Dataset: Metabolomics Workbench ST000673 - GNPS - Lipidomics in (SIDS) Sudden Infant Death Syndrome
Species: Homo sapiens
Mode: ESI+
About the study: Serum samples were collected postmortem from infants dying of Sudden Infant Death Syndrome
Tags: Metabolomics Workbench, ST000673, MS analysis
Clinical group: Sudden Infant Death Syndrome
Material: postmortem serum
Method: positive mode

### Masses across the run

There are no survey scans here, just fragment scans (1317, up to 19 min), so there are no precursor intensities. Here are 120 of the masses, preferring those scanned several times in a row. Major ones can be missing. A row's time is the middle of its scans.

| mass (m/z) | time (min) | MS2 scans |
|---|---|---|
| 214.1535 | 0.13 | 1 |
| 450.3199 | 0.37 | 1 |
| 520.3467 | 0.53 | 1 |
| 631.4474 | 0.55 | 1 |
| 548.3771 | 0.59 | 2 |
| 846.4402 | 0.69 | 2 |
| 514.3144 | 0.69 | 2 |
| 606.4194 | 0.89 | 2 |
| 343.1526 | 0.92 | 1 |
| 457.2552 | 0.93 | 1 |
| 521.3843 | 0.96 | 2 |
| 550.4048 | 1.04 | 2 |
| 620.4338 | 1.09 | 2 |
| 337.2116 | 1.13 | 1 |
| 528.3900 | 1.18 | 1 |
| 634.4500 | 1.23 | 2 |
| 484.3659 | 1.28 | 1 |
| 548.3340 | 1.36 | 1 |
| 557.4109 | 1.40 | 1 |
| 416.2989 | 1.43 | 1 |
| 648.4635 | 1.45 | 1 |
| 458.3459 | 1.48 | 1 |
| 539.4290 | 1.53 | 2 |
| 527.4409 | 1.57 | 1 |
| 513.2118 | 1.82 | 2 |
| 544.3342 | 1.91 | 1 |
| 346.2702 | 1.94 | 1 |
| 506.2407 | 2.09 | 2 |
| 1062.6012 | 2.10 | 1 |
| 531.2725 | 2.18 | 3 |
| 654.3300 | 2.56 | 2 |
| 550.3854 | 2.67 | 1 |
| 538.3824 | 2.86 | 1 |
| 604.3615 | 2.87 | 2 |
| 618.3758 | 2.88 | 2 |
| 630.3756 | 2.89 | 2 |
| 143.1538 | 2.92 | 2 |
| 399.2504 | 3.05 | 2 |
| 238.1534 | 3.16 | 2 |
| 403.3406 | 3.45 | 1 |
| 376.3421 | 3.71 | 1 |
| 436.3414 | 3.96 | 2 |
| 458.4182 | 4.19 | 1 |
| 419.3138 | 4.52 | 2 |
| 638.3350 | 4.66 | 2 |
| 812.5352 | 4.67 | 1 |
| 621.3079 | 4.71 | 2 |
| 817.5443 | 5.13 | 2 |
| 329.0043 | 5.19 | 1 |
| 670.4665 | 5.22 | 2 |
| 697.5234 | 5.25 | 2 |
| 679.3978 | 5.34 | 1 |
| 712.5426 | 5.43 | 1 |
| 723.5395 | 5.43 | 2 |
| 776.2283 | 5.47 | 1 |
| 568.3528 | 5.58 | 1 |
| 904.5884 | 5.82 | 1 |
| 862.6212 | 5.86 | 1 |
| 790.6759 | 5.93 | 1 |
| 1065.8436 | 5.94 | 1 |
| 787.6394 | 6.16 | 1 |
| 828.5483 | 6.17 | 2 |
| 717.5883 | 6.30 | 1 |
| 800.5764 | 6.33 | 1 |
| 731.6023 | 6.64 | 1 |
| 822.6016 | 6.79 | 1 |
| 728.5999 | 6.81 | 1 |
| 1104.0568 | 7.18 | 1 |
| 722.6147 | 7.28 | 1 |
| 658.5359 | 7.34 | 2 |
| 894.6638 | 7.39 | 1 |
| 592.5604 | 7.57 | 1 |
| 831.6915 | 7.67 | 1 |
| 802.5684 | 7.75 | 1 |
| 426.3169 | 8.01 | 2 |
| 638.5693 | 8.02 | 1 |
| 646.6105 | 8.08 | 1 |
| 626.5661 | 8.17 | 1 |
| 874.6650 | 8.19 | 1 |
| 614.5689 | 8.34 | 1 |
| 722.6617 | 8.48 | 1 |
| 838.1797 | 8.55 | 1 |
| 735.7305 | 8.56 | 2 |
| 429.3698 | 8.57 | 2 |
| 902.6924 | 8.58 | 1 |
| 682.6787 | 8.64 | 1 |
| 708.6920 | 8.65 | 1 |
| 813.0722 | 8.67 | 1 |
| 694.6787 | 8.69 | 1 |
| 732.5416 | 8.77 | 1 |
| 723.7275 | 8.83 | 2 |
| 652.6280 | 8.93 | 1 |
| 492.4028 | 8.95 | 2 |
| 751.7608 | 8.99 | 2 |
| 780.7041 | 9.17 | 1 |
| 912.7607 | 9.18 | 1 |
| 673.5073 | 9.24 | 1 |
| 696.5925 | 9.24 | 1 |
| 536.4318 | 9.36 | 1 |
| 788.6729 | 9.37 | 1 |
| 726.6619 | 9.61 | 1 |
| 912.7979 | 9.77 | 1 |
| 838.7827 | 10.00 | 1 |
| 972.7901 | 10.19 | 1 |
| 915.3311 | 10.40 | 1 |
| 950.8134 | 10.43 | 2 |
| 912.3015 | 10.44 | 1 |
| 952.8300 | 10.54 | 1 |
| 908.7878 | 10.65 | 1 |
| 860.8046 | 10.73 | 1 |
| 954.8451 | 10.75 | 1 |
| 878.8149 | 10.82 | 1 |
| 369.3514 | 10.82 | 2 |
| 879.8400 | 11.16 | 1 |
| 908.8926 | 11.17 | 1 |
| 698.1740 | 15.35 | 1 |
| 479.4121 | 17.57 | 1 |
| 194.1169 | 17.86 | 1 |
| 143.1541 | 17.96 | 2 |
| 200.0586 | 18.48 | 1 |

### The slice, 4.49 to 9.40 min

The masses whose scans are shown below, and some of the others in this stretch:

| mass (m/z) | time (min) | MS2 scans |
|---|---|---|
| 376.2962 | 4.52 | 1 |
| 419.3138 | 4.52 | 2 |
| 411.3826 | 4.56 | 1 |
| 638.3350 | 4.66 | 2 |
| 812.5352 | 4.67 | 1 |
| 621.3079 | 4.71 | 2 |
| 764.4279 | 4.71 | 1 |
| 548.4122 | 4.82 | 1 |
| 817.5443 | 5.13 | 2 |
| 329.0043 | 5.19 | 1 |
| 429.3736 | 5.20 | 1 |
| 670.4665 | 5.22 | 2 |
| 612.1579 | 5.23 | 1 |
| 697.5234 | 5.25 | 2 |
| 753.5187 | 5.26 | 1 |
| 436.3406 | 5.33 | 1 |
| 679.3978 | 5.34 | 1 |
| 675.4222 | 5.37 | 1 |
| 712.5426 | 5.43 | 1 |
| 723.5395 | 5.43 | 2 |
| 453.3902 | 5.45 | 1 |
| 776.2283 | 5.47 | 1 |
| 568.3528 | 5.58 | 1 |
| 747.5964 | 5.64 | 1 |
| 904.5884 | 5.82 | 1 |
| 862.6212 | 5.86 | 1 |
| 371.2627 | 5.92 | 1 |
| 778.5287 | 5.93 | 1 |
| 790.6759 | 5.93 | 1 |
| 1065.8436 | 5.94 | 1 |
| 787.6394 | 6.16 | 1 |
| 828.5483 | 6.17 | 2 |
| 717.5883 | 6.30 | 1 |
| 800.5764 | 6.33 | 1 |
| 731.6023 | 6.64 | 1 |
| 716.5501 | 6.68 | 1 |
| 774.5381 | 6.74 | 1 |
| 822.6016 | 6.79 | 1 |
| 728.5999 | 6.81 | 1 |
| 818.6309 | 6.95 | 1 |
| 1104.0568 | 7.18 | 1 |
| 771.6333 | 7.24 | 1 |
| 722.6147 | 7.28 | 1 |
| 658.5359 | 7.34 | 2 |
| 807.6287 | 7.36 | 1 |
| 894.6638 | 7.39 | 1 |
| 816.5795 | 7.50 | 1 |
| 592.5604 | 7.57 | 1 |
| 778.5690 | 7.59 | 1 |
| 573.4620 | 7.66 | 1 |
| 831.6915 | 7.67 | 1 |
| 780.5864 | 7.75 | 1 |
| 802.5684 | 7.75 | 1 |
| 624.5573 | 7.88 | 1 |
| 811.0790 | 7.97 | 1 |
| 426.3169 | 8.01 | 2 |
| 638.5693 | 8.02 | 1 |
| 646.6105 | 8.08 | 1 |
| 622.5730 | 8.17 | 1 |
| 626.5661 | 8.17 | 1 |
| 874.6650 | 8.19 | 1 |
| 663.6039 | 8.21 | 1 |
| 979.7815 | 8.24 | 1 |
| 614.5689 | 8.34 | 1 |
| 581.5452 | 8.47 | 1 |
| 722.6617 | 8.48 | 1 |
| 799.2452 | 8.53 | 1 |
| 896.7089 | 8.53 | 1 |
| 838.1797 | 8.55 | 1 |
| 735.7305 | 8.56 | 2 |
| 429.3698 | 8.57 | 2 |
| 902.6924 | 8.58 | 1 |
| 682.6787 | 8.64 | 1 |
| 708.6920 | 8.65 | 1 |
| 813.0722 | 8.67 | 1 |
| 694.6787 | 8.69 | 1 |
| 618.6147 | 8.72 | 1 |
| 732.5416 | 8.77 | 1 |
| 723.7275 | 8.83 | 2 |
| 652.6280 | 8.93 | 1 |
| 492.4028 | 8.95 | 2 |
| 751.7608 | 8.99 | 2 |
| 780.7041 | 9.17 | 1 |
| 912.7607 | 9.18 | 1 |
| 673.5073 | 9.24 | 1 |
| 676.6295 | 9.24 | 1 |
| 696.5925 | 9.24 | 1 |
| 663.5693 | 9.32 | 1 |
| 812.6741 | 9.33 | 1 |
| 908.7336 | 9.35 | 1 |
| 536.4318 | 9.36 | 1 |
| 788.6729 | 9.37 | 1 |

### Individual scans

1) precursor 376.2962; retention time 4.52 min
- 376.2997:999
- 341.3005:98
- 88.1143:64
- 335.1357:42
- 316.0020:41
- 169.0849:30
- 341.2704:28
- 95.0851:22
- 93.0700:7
Tentative composition C22H43KNO+. Another ion of the same compound would help confirm this.

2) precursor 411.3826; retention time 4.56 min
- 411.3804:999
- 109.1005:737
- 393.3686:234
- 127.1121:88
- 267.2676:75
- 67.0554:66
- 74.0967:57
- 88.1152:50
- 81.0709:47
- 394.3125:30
Composition C26H51O3+; not identified further. Confidence 1.00.
Peak formulas, by exact mass: m/z 67.0554 C5H7+; m/z 81.0709 C6H9+; m/z 109.1005 C8H13+; m/z 127.1121 C8H15O+; m/z 267.2676 C18H35O+ (loss of C8H16O2); m/z 411.3804 C26H51O3+ precursor

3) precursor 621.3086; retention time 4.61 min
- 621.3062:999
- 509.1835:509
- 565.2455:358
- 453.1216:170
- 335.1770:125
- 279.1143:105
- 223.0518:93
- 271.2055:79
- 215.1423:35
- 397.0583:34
C33H51O7P2+; most likely C33H50O7P2 as [M+H]+. No structure assigned. Confidence 0.95. Likely class: Benzene and substituted derivatives.
Peak formulas, by exact mass: m/z 215.1423 C15H19O+; m/z 223.0518 C11H12O3P+; m/z 271.2055 C19H27O+; m/z 279.1143 C15H20O3P+; m/z 397.0583 C17H19O7P2+; m/z 453.1216 C21H27O7P2+ (loss of C12H24); m/z 509.1835 C25H35O7P2+ (loss of C8H16); m/z 565.2455 C29H43O7P2+ (loss of C4H8); m/z 621.3062 C33H51O7P2+ precursor

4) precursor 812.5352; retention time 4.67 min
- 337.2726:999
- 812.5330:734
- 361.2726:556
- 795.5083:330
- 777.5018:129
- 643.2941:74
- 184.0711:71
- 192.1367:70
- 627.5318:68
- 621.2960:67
Mass differences fit NH3 to 795.5083, H2O + NH3 to 777.5018.

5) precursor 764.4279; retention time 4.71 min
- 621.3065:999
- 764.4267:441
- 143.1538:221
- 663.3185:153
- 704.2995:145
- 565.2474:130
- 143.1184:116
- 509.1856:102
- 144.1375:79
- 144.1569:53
Small ions: 143.1538 C8H19N2+, 143.1184 C7H15N2O+.

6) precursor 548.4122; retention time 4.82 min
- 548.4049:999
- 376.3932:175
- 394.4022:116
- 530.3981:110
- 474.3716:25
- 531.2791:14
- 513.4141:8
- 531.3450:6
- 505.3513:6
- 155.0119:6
Tentative formulas, best first: C33H58NO3S+ 0.20.

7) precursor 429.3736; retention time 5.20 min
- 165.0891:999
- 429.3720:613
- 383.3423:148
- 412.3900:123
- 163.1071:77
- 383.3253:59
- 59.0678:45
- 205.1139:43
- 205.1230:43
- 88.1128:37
Composition C29H49O2+; not identified further. This scan alone may not settle the call.

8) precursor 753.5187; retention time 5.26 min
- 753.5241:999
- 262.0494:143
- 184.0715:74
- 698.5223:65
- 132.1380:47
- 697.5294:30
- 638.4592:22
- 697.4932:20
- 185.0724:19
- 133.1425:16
Small ions: 132.1380 C7H18NO+.

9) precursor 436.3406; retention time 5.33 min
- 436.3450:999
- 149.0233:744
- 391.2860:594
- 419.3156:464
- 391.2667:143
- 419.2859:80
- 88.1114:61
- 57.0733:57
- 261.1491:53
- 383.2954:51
Composition C26H46NO4+; not identified further. Confidence 0.92.
Peak formulas, by exact mass: m/z 88.1114 C5H14N+; m/z 149.0233 C8H5O3+; m/z 383.2954 C26H39O2+ (loss of 2 H2O + NH3); m/z 391.2860 C24H39O4+ (loss of C2H7N); m/z 419.3156 C26H43O4+ (loss of NH3); m/z 436.3450 C26H46NO4+ precursor
Candidates for C26H42O4 [M+NH4]+, with the chance of each: 9% Dinonyl phthalate, CCCCCCCCCOC(=O)c1ccccc1C(=O)OCCCCCCCCC; 6% Octyl decyl phthalate, CCCCCCCCCCOC(=O)c1ccccc1C(=O)OCCCCCCCC; 5% bis(2-ethylheptyl) benzene-1,2-dicarboxylate, CCCCCC(CC)COC(=O)c1ccccc1C(=O)OCC(CC)CCCCC; 3% 2-(16-methylheptadecan-7-yloxycarbonyl)benzoic acid, CCCCCCC(CCCCCCCCC(C)C)OC(=O)c1ccccc1C(=O)O; 77% other

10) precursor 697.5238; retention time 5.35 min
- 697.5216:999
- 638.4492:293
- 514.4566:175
[M+Na]+ of SM 32:1;O2, C37H75N2O6P. Confidence 0.96.
Peak formulas, by exact mass: m/z 638.4492 C34H66NNaO6P+ (loss of C3H9N); m/z 697.5216 C37H75N2NaO6P+ precursor

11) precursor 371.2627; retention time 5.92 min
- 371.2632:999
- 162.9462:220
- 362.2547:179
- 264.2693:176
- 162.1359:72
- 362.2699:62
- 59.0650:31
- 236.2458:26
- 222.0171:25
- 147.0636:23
Unknown.

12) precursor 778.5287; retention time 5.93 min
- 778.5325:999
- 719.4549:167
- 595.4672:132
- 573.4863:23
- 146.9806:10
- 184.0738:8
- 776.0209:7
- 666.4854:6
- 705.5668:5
Tentative composition C42H78NNaO8P+.

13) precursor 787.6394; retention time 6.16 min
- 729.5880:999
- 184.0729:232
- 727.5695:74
A weak lead: HexCer 38:2;O3, C44H83NO9, [M+NH4]+. Confidence 0.53.
Peak formulas, by exact mass: m/z 727.5695 C42H79O9+ (loss of C2H8N2); m/z 729.5880 C42H81O9+ (loss of C2H6N2)

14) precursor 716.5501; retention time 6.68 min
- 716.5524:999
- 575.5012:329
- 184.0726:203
C40H79NO7P+; most likely C40H78NO7P as [M+H]+. No structure assigned. Confidence 0.81.
Peak formulas, by exact mass: m/z 184.0726 C5H15NO4P+; m/z 575.5012 C37H67O4+; m/z 716.5524 C40H79NO7P+ precursor

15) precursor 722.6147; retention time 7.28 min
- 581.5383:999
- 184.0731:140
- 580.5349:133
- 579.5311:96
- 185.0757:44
Tentative formulas, best first: C39H85N3O6P+ 0.19.

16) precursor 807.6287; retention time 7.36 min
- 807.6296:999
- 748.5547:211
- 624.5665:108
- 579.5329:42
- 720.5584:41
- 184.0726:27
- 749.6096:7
Tentative composition C45H89N2NaO6P+. This scan alone may not settle the call.

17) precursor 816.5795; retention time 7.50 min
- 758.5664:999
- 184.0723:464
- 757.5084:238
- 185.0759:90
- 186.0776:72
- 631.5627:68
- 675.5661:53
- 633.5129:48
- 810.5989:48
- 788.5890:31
Tentative composition C46H84NNaO7P+.

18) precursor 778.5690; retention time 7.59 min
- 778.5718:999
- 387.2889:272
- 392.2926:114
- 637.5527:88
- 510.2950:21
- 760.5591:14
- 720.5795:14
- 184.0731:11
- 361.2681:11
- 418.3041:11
A weak lead: PE O-40:6, C45H80NO7P, [M+H]+. Confidence 0.55.
Peak formulas, by exact mass: m/z 184.0731 C5H15NO4P+; m/z 387.2889 C25H39O3+; m/z 510.2950 C27H45NO6P+; m/z 760.5591 C45H79NO6P+ (loss of H2O); m/z 778.5718 C45H81NO7P+ precursor

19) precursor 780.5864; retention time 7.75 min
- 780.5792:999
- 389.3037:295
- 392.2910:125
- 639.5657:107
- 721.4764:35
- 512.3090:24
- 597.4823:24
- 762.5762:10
Level 3: C45H82NO7P | [M+H]+ | PE O-40:5 or isomer. Sum composition; the individual chains are not resolved.
Peak formulas, by exact mass: m/z 389.3037 C25H41O3+

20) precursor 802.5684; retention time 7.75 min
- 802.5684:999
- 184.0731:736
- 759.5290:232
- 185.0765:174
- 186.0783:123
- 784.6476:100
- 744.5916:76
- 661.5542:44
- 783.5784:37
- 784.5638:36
Appears at about the same time as scan 19, and the two masses fit one molecule, C45H82NO7P, as [M+H]+ there and [M+Na]+ here. That would make the ion C45H82NNaO7P+.
Peak formulas, by exact mass: m/z 759.5290 C43H77NaO7P+ (loss of C2H5N); m/z 784.5638 C45H80NNaO6P+ (loss of H2O); m/z 802.5684 C45H82NNaO7P+ precursor

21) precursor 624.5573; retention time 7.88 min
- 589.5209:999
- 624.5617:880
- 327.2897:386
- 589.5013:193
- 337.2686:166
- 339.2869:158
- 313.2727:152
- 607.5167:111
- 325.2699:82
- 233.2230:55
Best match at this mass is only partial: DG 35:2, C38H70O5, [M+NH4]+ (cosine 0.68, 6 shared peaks). Tentative formulas, best first: C38H74NO5+ 0.27. Mass differences fit H2O + NH3 to 589.5209.

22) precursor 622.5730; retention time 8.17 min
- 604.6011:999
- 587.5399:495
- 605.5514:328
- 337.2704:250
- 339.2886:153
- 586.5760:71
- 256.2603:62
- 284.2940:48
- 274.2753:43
Composition C39H76NO4+; not identified further.

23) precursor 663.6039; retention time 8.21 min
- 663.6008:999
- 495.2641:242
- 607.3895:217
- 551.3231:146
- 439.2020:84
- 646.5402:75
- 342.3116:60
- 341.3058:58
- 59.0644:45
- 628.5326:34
Tentative composition C41H79N2O4+. Another ion of the same compound would help confirm this.

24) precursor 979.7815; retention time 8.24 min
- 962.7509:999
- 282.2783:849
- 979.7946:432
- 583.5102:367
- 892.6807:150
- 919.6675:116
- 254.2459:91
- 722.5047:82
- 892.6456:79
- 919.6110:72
C57H108N2O8P+; most likely C57H104NO8P as [M+NH4]+. No structure assigned. Confidence 0.77.
Peak formulas, by exact mass: m/z 254.2459 C16H32NO+; m/z 282.2783 C18H36NO+; m/z 892.6807 C52H95NO8P+ (loss of C5H13N); m/z 962.7509 C57H105NO8P+ (loss of NH3)
Candidates for C57H104NO8P [M+NH4]+, with the chance of each: 23% CCC=CCC=CCC=CCC=CCC=CCCCCCCCCCCCCCCCCCCCC(=O)OCC(O)COP(=O)(O)OCCNC(=O)CCCCCCCCCCCCCCC; 15% CCCCCC=CCC=CCC=CCC=CCC=CCCC(=O)OC(COCCCCCCCCCCCCCC)COP(=O)(O)OCCNC(=O)CCCCCCCCCCCCCCC; 6% CCC=CCC=CCC=CCC=CCC=CCCCC(=O)OC(COCCCCCCCCCCCCCCCC)COP(=O)(O)OCCNC(=O)CCCCCCCCCCCCCCC; 4% CCC=CCC=CCC=CCC=CCCCCC(=O)OC(COCCCCCCCCCCC=CCCCCCC)COP(=O)(O)OCCNC(=O)CCCCCCCCCCCCCCC; 52% other

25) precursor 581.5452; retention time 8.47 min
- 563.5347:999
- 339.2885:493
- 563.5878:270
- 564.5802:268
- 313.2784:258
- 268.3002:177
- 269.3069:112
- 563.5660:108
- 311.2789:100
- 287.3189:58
Likely inorganic or metal-containing ion. Confidence 0.80.

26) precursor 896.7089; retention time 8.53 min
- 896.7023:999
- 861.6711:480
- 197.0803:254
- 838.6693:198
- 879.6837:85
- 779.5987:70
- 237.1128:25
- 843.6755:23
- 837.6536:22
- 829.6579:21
Mass differences fit NH3 to 879.6837, H2O + NH3 to 861.6711.

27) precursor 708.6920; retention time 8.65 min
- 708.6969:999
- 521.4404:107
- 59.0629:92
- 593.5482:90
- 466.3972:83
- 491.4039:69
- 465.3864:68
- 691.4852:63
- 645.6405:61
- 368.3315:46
No confident match or formula.

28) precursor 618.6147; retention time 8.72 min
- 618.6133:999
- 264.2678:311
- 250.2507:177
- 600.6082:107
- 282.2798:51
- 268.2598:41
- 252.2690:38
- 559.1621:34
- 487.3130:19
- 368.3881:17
Composition C41H80NO2+; not identified further. Confidence 0.96. Likely class: Sphingolipids. This scan alone may not settle the call.
Peak formulas, by exact mass: m/z 252.2690 C17H34N+; m/z 264.2678 C18H34N+; m/z 282.2798 C18H36NO+; m/z 368.3881 C24H50NO+; m/z 600.6082 C41H78NO+ (loss of H2O); m/z 618.6133 C41H80NO2+ precursor

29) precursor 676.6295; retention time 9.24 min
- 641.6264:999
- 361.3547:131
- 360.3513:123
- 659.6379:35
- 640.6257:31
Likely inorganic or metal-containing ion. Confidence 0.80.

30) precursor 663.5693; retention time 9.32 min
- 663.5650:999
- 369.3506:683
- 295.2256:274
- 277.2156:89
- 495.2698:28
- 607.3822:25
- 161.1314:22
C45H75O3+; most likely C45H74O3 as [M+H]+. No structure assigned. Confidence 0.98. Likely class: Steroids and steroid derivatives.
Peak formulas, by exact mass: m/z 277.2156 C18H29O2+; m/z 295.2256 C18H31O3+; m/z 369.3506 C27H45+; m/z 663.5650 C45H75O3+ precursor
Candidates for C45H74O3 [M+H]+, with the chance of each: 14% CCCCCc1oc(CCCCCCC(=O)OC2CCC3(C)C(=CCC4C3CCC3(C)C(C(C)CCCC(C)C)CCC43)C2)c(C)c1C; 86% other

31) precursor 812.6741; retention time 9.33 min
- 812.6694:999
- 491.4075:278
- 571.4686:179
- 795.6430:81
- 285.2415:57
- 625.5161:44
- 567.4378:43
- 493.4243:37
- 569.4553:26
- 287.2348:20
triacylglycerol; TG 48:6; C51H86O6; [M+NH4]+.
Peak formulas, by exact mass: m/z 285.2415 C17H33O3+; m/z 287.2348 C20H31O+; m/z 491.4075 C31H55O4+; m/z 493.4243 C31H57O4+; m/z 567.4378 C37H59O4+; m/z 569.4553 C37H61O4+; m/z 571.4686 C37H63O4+; m/z 625.5161 C41H69O4+ (loss of C10H21NO2); m/z 795.6430 C51H87O6+ (loss of NH3); m/z 812.6694 C51H90NO6+ precursor

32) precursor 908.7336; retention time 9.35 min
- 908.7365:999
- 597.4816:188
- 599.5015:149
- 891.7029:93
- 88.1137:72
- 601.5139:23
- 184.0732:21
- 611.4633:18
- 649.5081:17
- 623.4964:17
Composition C57H98NO7+; not identified further. Confidence 0.98.
Peak formulas, by exact mass: m/z 599.5015 C39H67O4+; m/z 601.5139 C39H69O4+; m/z 611.4633 C39H63O5+; m/z 891.7029 C57H95O7+ (loss of NH3); m/z 908.7365 C57H98NO7+ precursor

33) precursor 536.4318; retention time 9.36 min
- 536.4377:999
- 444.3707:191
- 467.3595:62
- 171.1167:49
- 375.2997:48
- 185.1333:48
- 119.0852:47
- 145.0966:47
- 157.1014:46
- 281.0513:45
Small ions: 171.1167 C13H15+, 157.1014 C12H13+, 145.0966 C6H13N2O2+, 119.0852 C9H11+.

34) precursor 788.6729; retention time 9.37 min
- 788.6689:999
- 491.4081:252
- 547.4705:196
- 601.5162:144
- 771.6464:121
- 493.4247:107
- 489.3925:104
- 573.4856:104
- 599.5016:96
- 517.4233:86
triacylglycerol; TG 46:4; C49H86O6; [M+NH4]+.
Peak formulas, by exact mass: m/z 489.3925 C31H53O4+; m/z 491.4081 C31H55O4+; m/z 493.4247 C31H57O4+; m/z 517.4233 C33H57O4+; m/z 547.4705 C35H63O4+; m/z 573.4856 C37H65O4+; m/z 599.5016 C39H67O4+ (loss of C10H23NO2); m/z 601.5162 C39H69O4+ (loss of C10H21NO2); m/z 771.6464 C49H87O6+ (loss of NH3); m/z 788.6689 C49H90NO6+ precursor

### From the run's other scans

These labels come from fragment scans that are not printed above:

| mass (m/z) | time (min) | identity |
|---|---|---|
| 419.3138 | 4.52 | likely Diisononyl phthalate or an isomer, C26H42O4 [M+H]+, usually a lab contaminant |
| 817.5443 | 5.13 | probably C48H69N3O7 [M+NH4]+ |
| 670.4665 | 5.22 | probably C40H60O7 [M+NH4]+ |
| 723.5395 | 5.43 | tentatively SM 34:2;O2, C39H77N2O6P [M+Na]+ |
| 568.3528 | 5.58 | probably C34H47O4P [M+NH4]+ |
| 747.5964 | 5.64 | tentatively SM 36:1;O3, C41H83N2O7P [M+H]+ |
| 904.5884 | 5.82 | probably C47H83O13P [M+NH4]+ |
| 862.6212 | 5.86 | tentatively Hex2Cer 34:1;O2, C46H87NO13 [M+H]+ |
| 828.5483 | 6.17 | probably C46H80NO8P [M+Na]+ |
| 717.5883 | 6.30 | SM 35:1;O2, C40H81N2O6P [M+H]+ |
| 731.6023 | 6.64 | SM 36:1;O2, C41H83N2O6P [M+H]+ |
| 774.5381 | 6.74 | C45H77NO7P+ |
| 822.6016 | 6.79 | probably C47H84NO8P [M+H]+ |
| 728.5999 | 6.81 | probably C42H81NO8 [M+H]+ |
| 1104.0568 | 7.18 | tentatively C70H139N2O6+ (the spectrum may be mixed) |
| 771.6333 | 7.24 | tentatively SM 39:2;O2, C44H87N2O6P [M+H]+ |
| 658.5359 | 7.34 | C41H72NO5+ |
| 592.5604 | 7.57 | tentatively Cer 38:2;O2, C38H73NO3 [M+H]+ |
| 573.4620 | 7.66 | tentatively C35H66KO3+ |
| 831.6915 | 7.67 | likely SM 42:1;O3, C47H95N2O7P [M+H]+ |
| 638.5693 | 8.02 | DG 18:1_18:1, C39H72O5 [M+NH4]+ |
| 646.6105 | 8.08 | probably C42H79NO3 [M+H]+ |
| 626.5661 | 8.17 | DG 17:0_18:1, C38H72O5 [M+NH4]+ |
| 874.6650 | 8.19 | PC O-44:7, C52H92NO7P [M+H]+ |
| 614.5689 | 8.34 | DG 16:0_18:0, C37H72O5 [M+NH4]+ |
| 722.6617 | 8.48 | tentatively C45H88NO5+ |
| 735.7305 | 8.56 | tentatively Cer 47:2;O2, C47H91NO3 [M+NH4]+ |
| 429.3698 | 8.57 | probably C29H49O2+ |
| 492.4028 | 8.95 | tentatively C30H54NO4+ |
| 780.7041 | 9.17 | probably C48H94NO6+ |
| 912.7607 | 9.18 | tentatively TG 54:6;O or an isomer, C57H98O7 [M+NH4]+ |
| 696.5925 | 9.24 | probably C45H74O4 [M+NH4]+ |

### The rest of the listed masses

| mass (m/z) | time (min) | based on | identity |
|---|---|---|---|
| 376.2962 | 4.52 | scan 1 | tentatively C22H43KNO+ |
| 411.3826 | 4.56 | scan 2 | C26H51O3+ |
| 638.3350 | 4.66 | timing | probably [M+NH4]+ of the molecule that gives 621.3079 (C33H50O7P2) |
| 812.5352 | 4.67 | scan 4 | unknown |
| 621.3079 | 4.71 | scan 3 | probably C33H50O7P2 [M+H]+ |
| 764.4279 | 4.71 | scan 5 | unknown |
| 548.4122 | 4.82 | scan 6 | unknown |
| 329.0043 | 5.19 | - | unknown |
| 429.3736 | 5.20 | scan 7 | probably C29H49O2+ |
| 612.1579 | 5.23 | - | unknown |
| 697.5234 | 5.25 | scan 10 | SM 32:1;O2, C37H75N2O6P [M+Na]+ |
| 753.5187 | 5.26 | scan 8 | unknown |
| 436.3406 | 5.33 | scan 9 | C26H46NO4+ |
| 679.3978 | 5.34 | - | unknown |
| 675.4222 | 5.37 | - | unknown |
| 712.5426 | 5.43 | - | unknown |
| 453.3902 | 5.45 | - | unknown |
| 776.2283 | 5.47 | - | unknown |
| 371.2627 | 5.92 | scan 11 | unknown |
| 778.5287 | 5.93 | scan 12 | tentatively C42H78NNaO8P+ |
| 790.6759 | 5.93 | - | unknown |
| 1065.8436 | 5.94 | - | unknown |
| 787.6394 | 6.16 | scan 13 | tentatively HexCer 38:2;O3, C44H83NO9 [M+NH4]+ |
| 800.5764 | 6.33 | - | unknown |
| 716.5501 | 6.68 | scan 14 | probably C40H78NO7P [M+H]+ |
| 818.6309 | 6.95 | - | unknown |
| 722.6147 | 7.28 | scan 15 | unknown |
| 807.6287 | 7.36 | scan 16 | tentatively C45H89N2NaO6P+ |
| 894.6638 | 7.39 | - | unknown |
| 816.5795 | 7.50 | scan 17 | tentatively C46H84NNaO7P+ |
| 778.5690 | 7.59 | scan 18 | tentatively PE O-40:6, C45H80NO7P [M+H]+ |
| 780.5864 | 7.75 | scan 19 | tentatively PE O-40:5 or an isomer, C45H82NO7P [M+H]+ |
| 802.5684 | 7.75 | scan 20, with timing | probably [M+Na]+ of the molecule that gives 780.5864 (tentatively PE O-40:5 or an isomer) |
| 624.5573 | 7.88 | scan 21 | unknown |
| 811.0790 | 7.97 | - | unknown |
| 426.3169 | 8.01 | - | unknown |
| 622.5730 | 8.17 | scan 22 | probably C39H76NO4+ |
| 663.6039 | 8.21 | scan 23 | tentatively C41H79N2O4+ |
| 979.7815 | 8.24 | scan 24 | probably C57H104NO8P [M+NH4]+ |
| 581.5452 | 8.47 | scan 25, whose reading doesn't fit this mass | unknown |
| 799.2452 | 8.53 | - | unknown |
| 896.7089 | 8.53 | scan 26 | unknown |
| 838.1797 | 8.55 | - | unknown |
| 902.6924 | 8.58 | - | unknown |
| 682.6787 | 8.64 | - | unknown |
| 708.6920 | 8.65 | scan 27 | unknown |
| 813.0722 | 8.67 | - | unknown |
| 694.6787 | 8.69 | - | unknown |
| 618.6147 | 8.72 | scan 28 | probably C41H80NO2+ |
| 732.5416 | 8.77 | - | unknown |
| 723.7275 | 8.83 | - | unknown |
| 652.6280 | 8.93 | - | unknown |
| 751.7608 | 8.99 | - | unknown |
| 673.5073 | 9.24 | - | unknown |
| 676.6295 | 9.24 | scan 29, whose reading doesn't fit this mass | unknown |
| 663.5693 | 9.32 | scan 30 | probably C45H74O3 [M+H]+ |
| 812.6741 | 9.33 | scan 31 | TG 48:6, C51H86O6 [M+NH4]+ |
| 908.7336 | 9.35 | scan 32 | C57H98NO7+ |
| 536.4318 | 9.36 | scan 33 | unknown |
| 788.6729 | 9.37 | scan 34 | TG 46:4, C49H86O6 [M+NH4]+ |

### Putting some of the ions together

- At 4.71 min, 2 masses probably come from one molecule, C33H50O7P2: 621.3079 [M+H]+ and 638.3350 [M+NH4]+.
- At 7.75 min, 2 masses probably come from one molecule, tentatively PE O-40:5 or an isomer (C45H82NO7P): 780.5864 [M+H]+ and 802.5684 [M+Na]+.